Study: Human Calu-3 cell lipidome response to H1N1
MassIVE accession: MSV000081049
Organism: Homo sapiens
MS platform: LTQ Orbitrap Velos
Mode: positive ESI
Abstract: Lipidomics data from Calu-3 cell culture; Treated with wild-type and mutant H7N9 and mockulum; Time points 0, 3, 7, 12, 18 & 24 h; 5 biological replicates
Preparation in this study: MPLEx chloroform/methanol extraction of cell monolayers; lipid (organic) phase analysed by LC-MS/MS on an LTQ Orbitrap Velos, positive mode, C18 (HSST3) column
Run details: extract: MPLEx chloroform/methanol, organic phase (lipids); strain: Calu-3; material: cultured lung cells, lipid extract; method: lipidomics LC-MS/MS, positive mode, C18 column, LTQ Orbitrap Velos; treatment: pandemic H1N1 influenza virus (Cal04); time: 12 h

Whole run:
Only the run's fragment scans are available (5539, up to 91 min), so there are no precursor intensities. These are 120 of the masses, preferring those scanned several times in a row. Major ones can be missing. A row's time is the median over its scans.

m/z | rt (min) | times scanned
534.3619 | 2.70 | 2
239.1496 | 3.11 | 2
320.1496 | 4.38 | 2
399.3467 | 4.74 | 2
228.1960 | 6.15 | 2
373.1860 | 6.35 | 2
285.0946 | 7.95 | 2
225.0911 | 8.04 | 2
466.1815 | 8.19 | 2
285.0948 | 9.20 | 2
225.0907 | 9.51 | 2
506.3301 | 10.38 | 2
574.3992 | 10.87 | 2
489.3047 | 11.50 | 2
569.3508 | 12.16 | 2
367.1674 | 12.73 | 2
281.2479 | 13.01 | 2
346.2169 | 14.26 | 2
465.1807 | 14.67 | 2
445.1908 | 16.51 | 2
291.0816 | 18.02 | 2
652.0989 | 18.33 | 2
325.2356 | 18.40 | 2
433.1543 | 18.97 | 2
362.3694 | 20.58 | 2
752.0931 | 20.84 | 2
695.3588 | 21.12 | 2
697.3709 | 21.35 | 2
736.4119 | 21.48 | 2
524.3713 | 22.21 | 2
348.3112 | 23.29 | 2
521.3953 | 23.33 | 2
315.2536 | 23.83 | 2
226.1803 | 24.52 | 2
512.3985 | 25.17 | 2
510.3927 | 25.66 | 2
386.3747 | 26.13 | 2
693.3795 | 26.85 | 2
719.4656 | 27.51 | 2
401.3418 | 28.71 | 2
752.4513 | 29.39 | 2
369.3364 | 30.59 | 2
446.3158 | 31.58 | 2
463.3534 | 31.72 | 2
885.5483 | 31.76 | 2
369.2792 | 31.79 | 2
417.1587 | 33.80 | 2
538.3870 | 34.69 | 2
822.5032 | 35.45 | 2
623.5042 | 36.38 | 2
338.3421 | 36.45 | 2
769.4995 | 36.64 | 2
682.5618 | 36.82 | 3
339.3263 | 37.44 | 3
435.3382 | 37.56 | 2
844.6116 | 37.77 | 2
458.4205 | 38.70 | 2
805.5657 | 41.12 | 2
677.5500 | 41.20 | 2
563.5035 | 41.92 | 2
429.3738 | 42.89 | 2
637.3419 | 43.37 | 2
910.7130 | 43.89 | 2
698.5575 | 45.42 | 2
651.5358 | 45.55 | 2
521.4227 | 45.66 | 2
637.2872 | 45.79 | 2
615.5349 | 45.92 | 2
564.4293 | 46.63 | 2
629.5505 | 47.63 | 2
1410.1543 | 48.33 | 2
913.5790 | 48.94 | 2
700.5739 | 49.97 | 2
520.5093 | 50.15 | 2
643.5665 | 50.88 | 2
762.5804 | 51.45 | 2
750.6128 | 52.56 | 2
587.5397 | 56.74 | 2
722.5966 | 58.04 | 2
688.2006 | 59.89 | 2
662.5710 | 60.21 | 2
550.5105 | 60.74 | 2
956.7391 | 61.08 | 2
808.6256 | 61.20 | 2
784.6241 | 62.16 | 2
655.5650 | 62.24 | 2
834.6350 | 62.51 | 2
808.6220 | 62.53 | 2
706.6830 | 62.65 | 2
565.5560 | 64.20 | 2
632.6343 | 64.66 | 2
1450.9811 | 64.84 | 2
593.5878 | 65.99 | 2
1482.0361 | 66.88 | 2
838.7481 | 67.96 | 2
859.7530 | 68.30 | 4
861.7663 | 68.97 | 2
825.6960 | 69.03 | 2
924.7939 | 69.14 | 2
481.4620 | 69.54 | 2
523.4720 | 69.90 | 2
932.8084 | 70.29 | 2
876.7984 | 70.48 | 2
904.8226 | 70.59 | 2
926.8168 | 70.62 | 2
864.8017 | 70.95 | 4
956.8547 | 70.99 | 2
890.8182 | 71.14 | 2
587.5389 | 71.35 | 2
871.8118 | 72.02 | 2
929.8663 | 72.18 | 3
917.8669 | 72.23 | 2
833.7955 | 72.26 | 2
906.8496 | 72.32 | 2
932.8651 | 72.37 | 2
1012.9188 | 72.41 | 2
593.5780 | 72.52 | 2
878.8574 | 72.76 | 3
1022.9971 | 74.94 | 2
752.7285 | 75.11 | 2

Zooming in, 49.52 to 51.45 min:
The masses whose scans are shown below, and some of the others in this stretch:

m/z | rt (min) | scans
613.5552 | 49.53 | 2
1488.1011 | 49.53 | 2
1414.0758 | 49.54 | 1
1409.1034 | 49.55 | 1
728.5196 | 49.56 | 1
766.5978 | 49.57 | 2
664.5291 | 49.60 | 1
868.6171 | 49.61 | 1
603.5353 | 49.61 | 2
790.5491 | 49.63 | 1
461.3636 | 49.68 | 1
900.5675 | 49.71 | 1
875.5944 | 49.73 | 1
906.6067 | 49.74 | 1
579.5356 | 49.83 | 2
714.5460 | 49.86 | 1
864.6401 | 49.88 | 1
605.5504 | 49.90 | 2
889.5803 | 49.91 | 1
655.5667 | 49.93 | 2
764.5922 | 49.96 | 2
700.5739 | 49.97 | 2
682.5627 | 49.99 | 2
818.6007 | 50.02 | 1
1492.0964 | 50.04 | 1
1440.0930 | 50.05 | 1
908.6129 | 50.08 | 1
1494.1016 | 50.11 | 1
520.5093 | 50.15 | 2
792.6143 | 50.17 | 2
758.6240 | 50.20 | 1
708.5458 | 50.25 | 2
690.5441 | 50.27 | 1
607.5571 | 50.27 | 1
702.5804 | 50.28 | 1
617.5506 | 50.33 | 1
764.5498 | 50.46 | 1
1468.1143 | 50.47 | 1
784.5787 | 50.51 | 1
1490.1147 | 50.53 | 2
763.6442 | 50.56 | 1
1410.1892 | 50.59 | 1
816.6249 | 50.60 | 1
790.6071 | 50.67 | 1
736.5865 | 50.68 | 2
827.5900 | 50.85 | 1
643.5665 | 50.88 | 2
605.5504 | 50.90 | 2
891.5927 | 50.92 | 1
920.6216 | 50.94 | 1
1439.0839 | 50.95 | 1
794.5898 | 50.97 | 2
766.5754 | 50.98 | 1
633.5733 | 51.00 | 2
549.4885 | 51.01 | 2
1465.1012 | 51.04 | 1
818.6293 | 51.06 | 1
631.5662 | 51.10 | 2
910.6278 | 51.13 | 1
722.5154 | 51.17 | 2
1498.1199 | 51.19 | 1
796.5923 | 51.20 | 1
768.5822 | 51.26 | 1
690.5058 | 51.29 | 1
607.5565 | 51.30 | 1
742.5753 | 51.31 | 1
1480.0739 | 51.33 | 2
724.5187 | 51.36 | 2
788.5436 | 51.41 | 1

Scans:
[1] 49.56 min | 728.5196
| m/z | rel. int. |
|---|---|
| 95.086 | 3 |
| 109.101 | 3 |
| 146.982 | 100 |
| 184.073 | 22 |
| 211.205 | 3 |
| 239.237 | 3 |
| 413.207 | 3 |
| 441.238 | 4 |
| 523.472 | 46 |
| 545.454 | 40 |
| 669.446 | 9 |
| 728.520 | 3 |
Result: C38H76NNaO8P+; most likely C38H76NO8P as [M+Na]+. No structure assigned. Estimated probability 0.90.

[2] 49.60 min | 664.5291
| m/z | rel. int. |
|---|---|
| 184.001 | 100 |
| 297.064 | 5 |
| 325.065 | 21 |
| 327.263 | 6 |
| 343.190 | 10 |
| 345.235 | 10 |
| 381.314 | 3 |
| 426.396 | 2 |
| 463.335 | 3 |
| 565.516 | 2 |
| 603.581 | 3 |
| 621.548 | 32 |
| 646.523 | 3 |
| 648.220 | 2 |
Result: Tentatively the lipid PC O-28:0 (C36H74NO7P, [M+H]+). This scan alone may not settle the call. Estimated probability 0.66.

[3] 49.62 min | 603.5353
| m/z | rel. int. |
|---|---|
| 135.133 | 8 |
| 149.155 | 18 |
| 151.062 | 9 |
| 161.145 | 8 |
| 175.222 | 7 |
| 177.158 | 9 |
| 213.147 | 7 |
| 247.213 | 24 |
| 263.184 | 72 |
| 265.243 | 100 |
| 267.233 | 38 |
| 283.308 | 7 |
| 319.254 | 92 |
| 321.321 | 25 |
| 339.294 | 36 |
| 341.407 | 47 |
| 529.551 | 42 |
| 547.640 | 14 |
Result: Ion formula probably C39H71O4+.

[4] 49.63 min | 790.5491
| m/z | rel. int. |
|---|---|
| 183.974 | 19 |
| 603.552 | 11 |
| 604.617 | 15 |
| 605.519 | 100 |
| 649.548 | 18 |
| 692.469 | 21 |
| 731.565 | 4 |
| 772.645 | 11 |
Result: Ion formula probably C42H79NO10P+. The selected precursor is its M+2 isotope peak. Estimated probability 0.54.

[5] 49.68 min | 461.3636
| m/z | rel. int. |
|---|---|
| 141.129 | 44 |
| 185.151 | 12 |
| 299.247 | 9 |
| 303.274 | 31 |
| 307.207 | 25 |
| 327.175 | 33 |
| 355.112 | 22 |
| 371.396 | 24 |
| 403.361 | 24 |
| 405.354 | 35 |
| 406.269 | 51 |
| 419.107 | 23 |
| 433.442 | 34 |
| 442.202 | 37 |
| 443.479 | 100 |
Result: Ion formula probably C29H49O4+. This scan alone may not settle the call.

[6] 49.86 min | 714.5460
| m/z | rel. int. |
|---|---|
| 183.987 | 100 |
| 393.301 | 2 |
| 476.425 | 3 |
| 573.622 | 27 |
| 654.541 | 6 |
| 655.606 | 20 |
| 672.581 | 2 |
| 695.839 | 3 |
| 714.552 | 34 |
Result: Formula candidates: C40H77NO7P+ 0.22.

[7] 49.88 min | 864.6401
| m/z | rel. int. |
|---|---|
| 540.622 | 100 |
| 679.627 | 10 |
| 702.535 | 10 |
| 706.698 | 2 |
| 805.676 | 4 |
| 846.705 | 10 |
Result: Ion formula probably C46H90NO13+. This scan alone may not settle the call.

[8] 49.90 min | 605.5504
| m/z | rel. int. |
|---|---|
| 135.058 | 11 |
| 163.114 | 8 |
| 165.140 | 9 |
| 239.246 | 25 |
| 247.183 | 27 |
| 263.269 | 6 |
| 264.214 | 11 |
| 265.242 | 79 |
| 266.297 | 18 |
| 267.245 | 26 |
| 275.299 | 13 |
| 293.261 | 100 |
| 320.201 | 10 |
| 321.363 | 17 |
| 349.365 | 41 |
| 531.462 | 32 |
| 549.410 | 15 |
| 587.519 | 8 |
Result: Ion formula C39H73O4+; adduct and structure open. This scan alone may not settle the call.

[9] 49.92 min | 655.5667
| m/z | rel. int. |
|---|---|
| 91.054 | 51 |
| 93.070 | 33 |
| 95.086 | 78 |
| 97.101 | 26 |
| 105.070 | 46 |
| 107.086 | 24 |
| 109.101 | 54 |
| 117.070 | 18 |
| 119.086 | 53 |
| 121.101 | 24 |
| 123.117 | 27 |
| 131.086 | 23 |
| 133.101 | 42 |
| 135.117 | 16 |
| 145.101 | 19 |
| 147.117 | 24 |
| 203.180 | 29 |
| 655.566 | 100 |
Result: C43H75O4+; most likely C43H76O5 as [M+H-H2O]+. No structure assigned. Estimated probability 0.97. Class: Glycerolipids.

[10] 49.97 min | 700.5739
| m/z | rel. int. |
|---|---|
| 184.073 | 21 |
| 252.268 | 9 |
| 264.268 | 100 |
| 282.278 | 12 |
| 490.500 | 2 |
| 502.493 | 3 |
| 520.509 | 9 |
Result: The fragments point to hexosylceramide: HexCer 18:1;O2/16:0, C40H77NO8, [M+H]+.

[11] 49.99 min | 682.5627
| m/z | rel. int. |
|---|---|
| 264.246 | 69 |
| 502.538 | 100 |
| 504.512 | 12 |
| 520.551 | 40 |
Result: Reads as inorganic or metal-containing ion. Estimated probability 0.80.

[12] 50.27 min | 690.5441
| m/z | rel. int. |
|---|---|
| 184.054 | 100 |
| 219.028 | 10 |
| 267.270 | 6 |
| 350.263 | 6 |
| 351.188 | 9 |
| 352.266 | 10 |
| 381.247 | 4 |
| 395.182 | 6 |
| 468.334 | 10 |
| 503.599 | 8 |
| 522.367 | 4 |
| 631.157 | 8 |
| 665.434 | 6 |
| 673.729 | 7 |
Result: Ion formula probably C38H77NO7P+.

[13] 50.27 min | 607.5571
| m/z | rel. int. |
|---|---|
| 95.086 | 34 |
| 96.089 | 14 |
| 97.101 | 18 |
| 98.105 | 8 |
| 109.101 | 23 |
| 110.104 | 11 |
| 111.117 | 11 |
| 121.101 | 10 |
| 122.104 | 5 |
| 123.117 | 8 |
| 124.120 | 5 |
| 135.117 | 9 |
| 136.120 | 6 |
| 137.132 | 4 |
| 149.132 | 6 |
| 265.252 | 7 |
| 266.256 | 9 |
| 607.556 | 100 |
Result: Fragments with one fitting formula: 121.101 C9H13+, 111.117 C8H15+, 109.101 C8H13+, 97.101 C7H13+, 95.086 C7H11+.

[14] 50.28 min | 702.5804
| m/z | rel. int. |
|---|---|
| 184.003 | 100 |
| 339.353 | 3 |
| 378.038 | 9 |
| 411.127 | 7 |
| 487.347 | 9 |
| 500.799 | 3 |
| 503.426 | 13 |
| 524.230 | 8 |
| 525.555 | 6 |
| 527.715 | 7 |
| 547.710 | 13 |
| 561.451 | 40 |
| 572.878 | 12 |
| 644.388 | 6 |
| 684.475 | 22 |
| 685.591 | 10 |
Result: Ion formula probably C40H81NO6P+. This scan alone may not settle the call.

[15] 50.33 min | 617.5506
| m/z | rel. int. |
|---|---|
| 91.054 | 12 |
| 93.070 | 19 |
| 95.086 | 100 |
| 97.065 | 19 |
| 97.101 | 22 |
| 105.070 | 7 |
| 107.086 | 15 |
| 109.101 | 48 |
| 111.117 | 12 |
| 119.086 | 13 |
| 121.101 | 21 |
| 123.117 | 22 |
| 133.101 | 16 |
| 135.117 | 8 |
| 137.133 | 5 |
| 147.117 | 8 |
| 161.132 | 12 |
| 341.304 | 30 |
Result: Ion formula C40H73O4+; adduct and structure open. Estimated probability 0.94. Class: Glycerolipids.

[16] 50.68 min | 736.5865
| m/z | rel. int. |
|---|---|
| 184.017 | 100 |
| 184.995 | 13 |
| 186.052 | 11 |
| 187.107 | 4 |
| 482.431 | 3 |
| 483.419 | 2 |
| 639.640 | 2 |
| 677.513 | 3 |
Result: Tentatively the lipid PC O-32:0;O (C40H82NO8P, [M+H]+). This scan alone may not settle the call. Estimated probability 0.77.

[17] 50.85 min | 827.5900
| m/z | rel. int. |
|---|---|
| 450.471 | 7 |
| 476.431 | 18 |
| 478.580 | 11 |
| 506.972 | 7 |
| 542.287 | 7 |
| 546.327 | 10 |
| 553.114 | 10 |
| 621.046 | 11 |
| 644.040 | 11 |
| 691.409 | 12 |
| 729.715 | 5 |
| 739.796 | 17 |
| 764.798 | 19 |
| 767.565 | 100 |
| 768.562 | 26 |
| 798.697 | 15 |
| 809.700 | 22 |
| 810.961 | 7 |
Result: Ion formula probably C46H83O12+. This ion alone may not settle the call.

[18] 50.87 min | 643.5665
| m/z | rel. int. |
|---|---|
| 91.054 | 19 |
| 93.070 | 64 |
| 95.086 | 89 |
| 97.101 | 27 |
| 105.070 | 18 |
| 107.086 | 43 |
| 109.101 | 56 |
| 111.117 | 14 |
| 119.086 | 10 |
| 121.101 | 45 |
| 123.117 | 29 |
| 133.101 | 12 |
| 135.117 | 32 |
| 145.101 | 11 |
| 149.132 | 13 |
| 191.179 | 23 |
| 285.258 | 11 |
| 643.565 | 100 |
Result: Ion formula probably C42H75O4+.

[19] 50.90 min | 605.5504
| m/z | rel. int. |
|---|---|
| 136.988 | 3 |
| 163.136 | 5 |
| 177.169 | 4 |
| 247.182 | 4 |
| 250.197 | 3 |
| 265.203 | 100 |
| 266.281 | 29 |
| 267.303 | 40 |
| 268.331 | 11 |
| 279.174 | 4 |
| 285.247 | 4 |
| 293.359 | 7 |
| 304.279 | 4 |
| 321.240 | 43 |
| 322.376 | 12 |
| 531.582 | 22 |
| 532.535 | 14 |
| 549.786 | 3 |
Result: Ion formula C39H73O4+; adduct and structure open. This scan alone may not settle the call.

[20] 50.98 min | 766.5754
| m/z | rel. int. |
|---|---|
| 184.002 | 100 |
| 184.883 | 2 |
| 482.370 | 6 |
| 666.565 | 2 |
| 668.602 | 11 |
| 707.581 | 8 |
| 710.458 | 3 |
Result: Tentatively the lipid PC 36:3 (C44H82NO8P, [M+H-H2O]+). This scan alone may not settle the call. Estimated probability 0.67.

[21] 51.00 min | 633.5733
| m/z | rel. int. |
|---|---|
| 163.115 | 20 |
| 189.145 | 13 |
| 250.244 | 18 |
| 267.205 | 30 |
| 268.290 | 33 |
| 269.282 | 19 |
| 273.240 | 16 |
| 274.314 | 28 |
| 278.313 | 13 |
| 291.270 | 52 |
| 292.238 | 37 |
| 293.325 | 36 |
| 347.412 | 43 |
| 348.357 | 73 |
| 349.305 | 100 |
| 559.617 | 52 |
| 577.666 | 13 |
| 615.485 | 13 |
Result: Ion formula probably C41H75O4+. The selected precursor is its M+2 isotope peak.

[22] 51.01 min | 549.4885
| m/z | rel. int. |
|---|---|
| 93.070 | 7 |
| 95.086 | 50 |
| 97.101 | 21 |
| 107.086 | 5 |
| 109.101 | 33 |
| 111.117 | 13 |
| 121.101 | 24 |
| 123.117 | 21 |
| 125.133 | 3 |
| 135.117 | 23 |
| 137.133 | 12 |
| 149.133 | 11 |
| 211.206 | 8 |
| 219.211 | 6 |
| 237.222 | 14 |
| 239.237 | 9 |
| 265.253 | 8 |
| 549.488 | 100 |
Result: Ion formula C35H65O4+; adduct and structure open. Estimated probability 0.99. Class: Glycerolipids.

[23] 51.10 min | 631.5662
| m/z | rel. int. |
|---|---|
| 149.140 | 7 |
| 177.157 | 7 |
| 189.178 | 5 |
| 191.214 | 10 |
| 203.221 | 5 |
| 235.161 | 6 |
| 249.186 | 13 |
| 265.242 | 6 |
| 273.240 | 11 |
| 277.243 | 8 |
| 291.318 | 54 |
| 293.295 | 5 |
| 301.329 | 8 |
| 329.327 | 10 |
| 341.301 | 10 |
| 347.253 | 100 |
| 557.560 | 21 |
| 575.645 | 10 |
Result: Ion formula C41H75O4+; adduct and structure open. This scan alone may not settle the call.

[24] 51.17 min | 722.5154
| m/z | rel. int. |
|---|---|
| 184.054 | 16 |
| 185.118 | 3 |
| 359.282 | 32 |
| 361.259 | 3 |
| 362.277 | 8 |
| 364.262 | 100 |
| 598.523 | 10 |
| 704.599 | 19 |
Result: Ion formula probably C41H73NO7P+. This scan alone may not settle the call. Estimated probability 0.88.

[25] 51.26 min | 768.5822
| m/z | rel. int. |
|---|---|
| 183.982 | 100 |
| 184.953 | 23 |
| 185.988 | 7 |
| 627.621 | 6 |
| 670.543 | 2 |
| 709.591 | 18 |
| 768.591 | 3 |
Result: Ion formula probably C44H81NO7P+. The selected precursor is its M+2 isotope peak.

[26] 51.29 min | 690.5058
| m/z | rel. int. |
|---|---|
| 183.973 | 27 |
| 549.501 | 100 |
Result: Ion formula probably C37H73NO8P+. This scan alone may not settle the call. Estimated probability 0.71.

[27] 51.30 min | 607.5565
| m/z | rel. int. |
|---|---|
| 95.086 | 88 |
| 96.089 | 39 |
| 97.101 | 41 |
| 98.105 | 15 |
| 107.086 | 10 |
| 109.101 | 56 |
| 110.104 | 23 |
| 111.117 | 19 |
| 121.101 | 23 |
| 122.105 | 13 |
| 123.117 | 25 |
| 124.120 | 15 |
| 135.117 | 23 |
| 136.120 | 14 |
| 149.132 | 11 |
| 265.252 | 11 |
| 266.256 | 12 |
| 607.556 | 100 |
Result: Fragments with one fitting formula: 123.117 C9H15+, 121.101 C9H13+, 109.101 C8H13+, 97.101 C7H13+, 95.086 C7H11+. Formula candidates: C41H71N2O+ 0.09.

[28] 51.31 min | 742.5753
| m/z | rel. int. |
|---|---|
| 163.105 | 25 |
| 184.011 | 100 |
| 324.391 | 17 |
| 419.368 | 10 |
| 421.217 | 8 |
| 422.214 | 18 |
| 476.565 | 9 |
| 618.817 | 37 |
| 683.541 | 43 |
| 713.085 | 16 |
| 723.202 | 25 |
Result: Ion formula probably C42H81NO7P+. This scan alone may not settle the call.

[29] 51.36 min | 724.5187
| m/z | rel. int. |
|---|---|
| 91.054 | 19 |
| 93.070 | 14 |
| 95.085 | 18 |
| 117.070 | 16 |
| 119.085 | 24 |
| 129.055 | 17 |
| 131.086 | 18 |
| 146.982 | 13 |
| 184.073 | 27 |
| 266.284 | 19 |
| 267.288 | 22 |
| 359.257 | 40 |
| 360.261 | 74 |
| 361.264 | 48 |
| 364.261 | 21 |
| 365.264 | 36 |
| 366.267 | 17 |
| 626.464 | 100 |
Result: Ion formula C41H73NO7P+; adduct and structure open. Estimated probability 0.90. Class: Glycerophospholipids. The selected precursor is its M+2 isotope peak.

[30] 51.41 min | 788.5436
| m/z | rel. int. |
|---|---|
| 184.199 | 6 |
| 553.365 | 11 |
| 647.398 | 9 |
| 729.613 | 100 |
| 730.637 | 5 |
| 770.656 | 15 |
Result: Ion formula probably C42H79NO10P+. Some main peaks are unassigned, so the spectrum may be mixed.

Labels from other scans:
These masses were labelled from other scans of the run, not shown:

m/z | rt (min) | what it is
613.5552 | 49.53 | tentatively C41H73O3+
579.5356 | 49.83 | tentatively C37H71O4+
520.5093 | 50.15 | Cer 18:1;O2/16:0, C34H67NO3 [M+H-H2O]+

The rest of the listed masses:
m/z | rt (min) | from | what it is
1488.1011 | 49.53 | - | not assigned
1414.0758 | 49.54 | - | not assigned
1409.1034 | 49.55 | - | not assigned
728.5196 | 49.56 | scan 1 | probably C38H76NO8P [M+Na]+
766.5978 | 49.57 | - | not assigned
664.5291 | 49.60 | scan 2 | tentatively PC O-28:0, C36H74NO7P [M+H]+
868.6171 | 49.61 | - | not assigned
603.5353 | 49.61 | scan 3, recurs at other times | tentatively C39H71O4+ (perhaps background, or a peak's tail)
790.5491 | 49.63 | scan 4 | perhaps an isotope peak of C42H79NO10P+
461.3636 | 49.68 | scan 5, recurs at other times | tentatively C29H49O4+ (perhaps background, or a peak's tail)
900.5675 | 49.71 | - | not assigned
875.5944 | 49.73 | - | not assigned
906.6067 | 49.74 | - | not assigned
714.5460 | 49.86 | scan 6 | not assigned
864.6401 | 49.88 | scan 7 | tentatively C46H90NO13+
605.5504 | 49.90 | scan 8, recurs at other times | probably C39H73O4+ (perhaps background, or a peak's tail)
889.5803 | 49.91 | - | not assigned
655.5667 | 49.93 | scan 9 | probably C43H76O5 [M+H-H2O]+
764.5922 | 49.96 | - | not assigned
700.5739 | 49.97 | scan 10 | HexCer 18:1;O2/16:0, C40H77NO8 [M+H]+
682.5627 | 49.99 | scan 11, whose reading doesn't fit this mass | not assigned
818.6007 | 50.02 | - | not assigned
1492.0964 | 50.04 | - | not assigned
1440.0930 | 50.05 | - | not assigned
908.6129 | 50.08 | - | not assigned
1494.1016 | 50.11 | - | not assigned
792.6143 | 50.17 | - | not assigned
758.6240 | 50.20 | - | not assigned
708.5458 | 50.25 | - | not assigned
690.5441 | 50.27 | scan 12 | tentatively C38H77NO7P+
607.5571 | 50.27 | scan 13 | not assigned
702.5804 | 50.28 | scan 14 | tentatively C40H81NO6P+
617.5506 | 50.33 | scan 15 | C40H73O4+
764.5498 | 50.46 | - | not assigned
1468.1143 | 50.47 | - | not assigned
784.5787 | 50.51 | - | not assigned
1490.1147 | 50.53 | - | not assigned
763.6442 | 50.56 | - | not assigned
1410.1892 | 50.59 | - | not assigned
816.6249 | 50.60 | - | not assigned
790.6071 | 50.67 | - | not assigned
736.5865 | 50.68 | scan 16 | tentatively PC O-32:0;O, C40H82NO8P [M+H]+
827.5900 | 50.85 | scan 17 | tentatively C46H83O12+
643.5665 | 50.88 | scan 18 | tentatively C42H75O4+
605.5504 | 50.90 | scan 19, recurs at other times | probably C39H73O4+ (perhaps background, or a peak's tail)
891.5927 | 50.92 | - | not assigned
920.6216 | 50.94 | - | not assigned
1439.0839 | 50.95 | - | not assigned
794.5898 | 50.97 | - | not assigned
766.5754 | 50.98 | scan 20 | tentatively PC 36:3, C44H82NO8P [M+H-H2O]+
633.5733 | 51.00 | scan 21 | perhaps an isotope peak of C41H75O4+
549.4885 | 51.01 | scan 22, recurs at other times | C35H65O4+ (perhaps background, or a peak's tail)
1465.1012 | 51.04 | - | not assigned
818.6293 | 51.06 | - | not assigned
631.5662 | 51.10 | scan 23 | probably C41H75O4+
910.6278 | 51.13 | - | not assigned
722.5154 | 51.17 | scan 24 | tentatively C41H73NO7P+
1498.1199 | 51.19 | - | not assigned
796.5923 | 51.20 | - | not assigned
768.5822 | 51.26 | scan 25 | perhaps an isotope peak of C44H81NO7P+
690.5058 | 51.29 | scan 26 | tentatively C37H73NO8P+
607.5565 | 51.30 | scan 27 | not assigned
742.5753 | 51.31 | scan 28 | tentatively C42H81NO7P+
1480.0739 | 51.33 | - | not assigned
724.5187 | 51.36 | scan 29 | perhaps an isotope peak of C41H73NO7P+
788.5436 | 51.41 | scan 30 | tentatively C42H79NO10P+ (the spectrum may be mixed)